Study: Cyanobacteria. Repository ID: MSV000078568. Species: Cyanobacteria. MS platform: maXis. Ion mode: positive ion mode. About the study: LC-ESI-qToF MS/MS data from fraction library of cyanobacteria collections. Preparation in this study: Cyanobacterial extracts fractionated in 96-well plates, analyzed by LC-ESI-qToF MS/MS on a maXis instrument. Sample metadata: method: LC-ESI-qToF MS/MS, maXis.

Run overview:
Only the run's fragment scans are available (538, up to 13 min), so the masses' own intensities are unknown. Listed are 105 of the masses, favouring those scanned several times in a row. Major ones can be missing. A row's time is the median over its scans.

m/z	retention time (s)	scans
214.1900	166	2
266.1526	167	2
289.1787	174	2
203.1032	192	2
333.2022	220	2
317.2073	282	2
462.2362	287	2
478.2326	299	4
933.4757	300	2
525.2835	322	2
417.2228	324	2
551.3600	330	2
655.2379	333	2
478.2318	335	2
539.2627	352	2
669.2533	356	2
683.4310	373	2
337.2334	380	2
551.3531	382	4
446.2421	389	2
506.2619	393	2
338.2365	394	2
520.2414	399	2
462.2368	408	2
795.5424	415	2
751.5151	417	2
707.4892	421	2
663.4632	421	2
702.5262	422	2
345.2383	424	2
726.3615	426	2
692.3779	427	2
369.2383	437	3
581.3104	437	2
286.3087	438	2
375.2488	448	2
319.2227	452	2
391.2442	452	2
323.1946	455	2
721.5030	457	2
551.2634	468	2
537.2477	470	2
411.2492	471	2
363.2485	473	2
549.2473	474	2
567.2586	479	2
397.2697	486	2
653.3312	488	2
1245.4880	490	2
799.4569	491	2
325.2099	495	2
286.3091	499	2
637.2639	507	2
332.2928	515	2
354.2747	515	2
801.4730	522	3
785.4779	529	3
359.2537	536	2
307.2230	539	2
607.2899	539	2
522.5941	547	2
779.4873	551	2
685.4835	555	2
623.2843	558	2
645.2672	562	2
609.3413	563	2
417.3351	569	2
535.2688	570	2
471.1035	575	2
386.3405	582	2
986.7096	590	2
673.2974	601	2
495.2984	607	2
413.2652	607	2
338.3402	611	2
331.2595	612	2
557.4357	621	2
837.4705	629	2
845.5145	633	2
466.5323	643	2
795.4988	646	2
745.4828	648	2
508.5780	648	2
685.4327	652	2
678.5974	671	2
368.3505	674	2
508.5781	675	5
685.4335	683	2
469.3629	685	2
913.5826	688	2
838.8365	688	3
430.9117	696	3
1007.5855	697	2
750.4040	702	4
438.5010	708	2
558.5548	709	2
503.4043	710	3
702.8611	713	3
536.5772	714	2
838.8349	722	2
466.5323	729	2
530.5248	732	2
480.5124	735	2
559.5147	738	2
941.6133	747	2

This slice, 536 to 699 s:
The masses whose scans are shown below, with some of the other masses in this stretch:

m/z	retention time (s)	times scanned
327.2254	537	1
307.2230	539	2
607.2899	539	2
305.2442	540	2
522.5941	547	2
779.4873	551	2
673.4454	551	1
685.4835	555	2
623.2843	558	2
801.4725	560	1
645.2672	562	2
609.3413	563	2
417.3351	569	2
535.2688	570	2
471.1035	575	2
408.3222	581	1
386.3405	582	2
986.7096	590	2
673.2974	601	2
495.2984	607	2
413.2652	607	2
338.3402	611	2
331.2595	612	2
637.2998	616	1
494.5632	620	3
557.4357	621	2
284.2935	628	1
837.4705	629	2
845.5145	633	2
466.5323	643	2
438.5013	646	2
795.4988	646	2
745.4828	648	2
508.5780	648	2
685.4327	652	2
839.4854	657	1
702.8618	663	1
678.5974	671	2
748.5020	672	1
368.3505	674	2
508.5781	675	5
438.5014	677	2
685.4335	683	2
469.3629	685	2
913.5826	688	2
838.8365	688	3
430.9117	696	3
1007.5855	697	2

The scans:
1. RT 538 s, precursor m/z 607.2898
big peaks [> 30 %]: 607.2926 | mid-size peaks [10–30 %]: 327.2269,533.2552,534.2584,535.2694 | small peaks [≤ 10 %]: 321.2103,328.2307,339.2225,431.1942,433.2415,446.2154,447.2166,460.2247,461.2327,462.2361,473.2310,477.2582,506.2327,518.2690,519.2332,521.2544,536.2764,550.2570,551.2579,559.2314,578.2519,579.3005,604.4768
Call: Tentative composition C36H39N4O5+. This ion alone may not settle the call.
Peaks:
- m/z 431.1942 C26H27N2O4+
- m/z 446.2154 C31H28NO2+
- m/z 461.2327 C30H29N4O+
- m/z 462.2361 C27H32N3O4+
- m/z 506.2327 C33H32NO4+
- m/z 521.2544 C32H33N4O3+ (C4H6O2 lost)
- m/z 533.2552 C33H33N4O3+ (C3H6O2 lost)
- m/z 534.2584 C35H36NO4+ (CH3N3O lost)
- m/z 535.2694 C33H35N4O3+ (C3H4O2 lost)
- m/z 536.2764 C35H38NO4+ (CHN3O lost)
- m/z 550.2570 C35H36NO5+ (CH3N3 lost)
- m/z 551.2579 C34H35N2O5+ (C2H4N2 lost)
- m/z 559.2314 C34H31N4O4+
- m/z 579.3005 C35H39N4O4+ (CO lost)
- m/z 607.2926 C36H39N4O5+ precursor

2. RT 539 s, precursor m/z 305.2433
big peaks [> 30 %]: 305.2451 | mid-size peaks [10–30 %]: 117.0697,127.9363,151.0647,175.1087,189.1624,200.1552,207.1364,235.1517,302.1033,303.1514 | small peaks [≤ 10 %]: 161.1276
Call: Tentative composition C18H34NaO2+. This ion alone may not settle the call.

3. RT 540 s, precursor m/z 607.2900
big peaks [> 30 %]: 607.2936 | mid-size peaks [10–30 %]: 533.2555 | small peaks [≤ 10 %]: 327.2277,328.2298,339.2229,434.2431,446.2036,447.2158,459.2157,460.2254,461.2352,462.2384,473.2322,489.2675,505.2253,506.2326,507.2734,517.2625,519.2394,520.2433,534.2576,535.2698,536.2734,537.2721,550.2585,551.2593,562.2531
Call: Tentative composition C36H39N4O5+. This ion alone may not settle the call.
Peaks:
- m/z 446.2036 C26H28N3O4+
- m/z 461.2352 C30H29N4O+
- m/z 505.2253 C31H29N4O3+
- m/z 506.2326 C33H32NO4+
- m/z 507.2734 C32H35N4O2+
- m/z 517.2625 C33H33N4O2+ (C3H6O3 lost)
- m/z 519.2394 C32H31N4O3+ (C4H8O2 lost)
- m/z 533.2555 C33H33N4O3+ (C3H6O2 lost)
- m/z 535.2698 C33H35N4O3+ (C3H4O2 lost)
- m/z 550.2585 C35H36NO5+ (CH3N3 lost)
- m/z 607.2936 C36H39N4O5+ precursor

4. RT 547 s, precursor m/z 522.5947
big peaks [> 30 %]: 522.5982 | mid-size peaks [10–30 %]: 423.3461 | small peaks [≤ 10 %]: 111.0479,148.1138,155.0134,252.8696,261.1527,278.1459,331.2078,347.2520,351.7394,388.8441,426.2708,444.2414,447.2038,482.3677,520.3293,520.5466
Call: Tentative composition C36H76N+. A better scan would help confirm this.

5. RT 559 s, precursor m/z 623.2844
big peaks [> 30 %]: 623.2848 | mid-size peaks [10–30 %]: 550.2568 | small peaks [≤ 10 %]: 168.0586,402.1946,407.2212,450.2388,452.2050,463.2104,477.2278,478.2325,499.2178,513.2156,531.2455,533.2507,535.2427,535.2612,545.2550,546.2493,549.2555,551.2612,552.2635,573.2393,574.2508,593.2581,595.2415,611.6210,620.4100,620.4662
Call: Likely formula C36H38N4O6 ([M+H]+, ion C36H39N4O6+). Likely class: Tetrapyrroles and derivatives. A better scan would help confirm this.
Peaks:
- m/z 477.2278 C30H29N4O2+
- m/z 499.2178 C30H31N2O5+
- m/z 531.2455 C31H35N2O6+ (C5H4N2 lost)
- m/z 533.2507 C33H33N4O3+ (C3H6O3 lost)
- m/z 535.2612 C34H35N2O4+ (C2H4N2O2 lost)
- m/z 545.2550 C34H33N4O3+ (C2H6O3 lost)
- m/z 549.2555 C33H33N4O4+ (C3H6O2 lost)
- m/z 550.2568 C35H36NO5+ (CH3N3O lost)
- m/z 623.2848 C36H39N4O6+ precursor

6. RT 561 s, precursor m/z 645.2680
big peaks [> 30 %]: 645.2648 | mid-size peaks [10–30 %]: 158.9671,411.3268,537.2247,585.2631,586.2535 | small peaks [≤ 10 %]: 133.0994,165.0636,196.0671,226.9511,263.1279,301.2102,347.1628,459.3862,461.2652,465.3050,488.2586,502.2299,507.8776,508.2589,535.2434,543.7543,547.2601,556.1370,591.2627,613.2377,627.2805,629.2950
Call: Appears at about the same time as scan 5, and the two masses fit one molecule, C36H38N4O6, as [M+H]+ there and [M+Na]+ here. The ion is then C36H38N4NaO6+.
Peaks:
- m/z 196.0671 C6H11N3NaO3+
- m/z 613.2377 C35H34N4NaO5+ (CH4O lost)
- m/z 645.2648 C36H38N4NaO6+ precursor

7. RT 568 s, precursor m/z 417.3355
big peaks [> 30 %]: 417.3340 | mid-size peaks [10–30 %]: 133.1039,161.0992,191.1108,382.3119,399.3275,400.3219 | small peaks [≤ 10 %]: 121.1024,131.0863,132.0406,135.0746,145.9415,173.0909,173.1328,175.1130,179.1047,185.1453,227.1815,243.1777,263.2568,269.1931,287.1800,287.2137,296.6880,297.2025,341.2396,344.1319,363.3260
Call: Tentative composition C27H45O3+.

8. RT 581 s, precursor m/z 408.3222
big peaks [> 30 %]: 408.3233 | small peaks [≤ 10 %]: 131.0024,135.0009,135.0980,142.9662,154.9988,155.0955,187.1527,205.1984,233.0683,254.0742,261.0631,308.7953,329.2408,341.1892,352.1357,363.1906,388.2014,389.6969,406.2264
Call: Tentative composition C26H43NNaO+. This ion alone may not settle the call.

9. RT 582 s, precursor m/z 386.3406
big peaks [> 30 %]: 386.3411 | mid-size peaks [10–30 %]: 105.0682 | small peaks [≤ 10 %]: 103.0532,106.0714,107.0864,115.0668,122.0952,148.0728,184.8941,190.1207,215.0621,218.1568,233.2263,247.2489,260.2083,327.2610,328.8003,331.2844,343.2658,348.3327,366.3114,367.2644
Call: Likely formula C26H43NO ([M+H]+, ion C26H44NO+).

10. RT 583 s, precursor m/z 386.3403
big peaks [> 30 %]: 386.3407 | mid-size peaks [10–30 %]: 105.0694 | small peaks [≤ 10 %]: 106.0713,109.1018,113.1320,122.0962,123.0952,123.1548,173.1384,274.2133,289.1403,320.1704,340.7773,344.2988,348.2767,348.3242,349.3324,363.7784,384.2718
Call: Tentatively the lipid FA 18:1 amide of phenethylamine (C26H43NO, [M+H]+).
Peaks:
- m/z 105.0694 C8H9+
- m/z 109.1018 C8H13+
- m/z 113.1320 C8H17+
- m/z 122.0962 C8H12N+
- m/z 274.2133 C18H28NO+
- m/z 348.3242 C23H42NO+ (C3H2 lost)
- m/z 386.3407 C26H44NO+ precursor

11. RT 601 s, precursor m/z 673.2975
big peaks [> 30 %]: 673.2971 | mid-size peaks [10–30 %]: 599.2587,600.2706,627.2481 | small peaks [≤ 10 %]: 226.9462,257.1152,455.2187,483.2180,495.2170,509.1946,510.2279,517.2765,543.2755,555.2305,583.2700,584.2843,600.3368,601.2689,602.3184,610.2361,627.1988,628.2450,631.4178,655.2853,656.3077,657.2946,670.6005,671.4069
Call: Likely formula C38H42N4O6 ([M+Na]+, ion C38H42N4NaO6+). A better scan would help confirm this.
Peaks:
- m/z 600.2706 C37H39NNaO5+ (CH3N3O lost)
- m/z 627.2481 C37H36N2NaO6+ (CH6N2 lost)
- m/z 628.2450 C36H35N3NaO6+ (C2H7N lost)
- m/z 655.2853 C38H40N4NaO5+ (H2O lost)
- m/z 673.2971 C38H42N4NaO6+ precursor

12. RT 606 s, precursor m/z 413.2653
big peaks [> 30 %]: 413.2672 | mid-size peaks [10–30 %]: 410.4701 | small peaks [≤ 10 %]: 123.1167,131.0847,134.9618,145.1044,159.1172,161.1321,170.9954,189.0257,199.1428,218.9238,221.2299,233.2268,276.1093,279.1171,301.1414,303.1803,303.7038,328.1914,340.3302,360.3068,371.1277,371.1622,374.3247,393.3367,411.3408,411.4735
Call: Tentative composition C24H38NaO4+. A better scan would help confirm this.

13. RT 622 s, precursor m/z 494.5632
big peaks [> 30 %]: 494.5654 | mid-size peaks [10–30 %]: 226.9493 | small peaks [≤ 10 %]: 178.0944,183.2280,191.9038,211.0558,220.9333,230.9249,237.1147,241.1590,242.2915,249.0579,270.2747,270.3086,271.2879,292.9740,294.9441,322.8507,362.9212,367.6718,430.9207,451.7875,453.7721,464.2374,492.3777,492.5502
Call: Tentative composition C34H72N+. A better scan would help confirm this.

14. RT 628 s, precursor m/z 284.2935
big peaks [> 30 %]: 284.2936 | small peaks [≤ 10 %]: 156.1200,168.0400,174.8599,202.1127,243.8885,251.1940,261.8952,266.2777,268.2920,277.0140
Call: Tentative composition C18H38NO+.

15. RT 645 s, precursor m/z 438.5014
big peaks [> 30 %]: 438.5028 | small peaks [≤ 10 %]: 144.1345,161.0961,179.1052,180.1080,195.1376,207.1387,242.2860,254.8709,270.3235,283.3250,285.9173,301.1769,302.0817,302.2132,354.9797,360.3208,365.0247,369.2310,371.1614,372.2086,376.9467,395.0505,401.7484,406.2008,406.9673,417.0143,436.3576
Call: Tentative composition C30H64N+. A better scan would help confirm this.

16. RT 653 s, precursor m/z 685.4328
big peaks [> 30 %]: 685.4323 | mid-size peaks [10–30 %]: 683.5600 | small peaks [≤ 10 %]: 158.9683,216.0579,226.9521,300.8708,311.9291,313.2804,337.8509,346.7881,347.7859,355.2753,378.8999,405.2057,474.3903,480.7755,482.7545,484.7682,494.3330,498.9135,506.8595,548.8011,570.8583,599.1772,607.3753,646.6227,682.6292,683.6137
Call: Tentative composition C42H63NaO4P+. This ion alone may not settle the call.

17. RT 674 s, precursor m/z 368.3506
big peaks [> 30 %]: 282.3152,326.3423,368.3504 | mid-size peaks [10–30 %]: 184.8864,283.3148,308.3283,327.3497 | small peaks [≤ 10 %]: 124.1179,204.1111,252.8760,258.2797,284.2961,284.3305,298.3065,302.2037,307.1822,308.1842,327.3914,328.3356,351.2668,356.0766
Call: Tentative composition C23H46NO2+. A better scan would help confirm this.
Peaks:
- m/z 258.2797 C16H36NO+
- m/z 282.3152 C19H40N+ (C4H6O2 lost)
- m/z 284.2961 C18H38NO+ (C5H8O lost)
- m/z 284.3305 C19H42N+ (C4H4O2 lost)
- m/z 308.3283 C21H42N+ (C2H4O2 lost)
- m/z 326.3423 C21H44NO+ (C2H2O lost)
- m/z 368.3504 C23H46NO2+ precursor

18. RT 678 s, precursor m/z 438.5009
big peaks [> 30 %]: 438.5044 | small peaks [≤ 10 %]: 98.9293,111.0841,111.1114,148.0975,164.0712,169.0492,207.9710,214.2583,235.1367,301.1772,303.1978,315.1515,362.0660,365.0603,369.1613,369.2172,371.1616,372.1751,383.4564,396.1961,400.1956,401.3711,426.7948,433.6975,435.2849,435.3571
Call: Tentative composition C30H64N+. A better scan would help confirm this.

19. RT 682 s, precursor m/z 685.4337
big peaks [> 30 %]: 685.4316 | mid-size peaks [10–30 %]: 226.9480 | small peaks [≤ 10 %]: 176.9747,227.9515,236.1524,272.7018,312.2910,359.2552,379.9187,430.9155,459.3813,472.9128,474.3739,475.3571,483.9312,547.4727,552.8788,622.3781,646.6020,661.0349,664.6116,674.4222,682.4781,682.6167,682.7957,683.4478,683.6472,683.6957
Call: Tentative composition C42H63NaO4P+. This ion alone may not settle the call.

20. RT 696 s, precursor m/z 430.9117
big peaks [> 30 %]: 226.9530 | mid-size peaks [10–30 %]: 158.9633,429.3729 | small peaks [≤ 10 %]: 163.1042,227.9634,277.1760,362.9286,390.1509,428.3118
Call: Likely salt cluster ion.

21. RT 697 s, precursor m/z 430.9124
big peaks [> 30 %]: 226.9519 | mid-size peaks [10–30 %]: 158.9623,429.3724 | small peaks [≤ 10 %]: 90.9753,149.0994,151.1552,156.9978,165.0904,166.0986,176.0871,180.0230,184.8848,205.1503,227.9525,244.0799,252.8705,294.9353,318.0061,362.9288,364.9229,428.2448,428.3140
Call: Likely salt cluster ion.

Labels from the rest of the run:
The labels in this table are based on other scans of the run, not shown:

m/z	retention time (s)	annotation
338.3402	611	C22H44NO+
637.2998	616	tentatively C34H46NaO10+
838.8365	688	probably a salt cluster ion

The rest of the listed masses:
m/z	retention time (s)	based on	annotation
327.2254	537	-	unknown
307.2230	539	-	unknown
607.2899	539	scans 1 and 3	tentatively C36H39N4O5+
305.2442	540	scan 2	tentatively C18H34NaO2+
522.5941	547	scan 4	tentatively C36H76N+
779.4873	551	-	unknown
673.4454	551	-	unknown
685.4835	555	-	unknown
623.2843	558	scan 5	probably C36H38N4O6 [M+H]+
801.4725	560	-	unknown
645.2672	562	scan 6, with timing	probably [M+Na]+ of the molecule that gives 623.2843 (C36H38N4O6)
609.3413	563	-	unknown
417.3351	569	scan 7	tentatively C27H45O3+
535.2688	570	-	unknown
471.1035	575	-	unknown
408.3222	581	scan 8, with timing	probably [M+Na]+ of the molecule that gives 386.3405 (tentatively FA 18:1 amide of phenethylamine)
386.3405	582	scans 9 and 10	tentatively FA 18:1 amide of phenethylamine, C26H43NO [M+H]+
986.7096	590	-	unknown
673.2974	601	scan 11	probably C38H42N4O6 [M+Na]+
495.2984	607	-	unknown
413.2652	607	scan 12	tentatively C24H38NaO4+
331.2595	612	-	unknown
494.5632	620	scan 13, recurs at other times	tentatively C34H72N+ (perhaps background, or a peak's tail)
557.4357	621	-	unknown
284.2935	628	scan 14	tentatively C18H38NO+
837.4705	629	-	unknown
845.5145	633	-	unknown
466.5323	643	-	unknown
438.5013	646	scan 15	tentatively C30H64N+
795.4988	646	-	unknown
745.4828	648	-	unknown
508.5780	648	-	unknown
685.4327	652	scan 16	tentatively C42H63NaO4P+
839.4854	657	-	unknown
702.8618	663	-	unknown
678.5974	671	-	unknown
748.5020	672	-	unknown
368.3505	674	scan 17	tentatively C23H46NO2+
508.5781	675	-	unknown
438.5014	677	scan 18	tentatively C30H64N+
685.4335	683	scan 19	tentatively C42H63NaO4P+
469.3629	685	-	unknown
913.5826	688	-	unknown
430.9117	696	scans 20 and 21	probably a salt cluster ion
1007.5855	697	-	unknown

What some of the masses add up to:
- At 558 s, 2 masses probably come from one molecule, C36H38N4O6: 623.2843 [M+H]+ and 645.2672 [M+Na]+.
- At 582 s, 2 masses probably come from one molecule, tentatively FA 18:1 amide of phenethylamine (C26H43NO): 386.3405 [M+H]+ and 408.3222 [M+Na]+.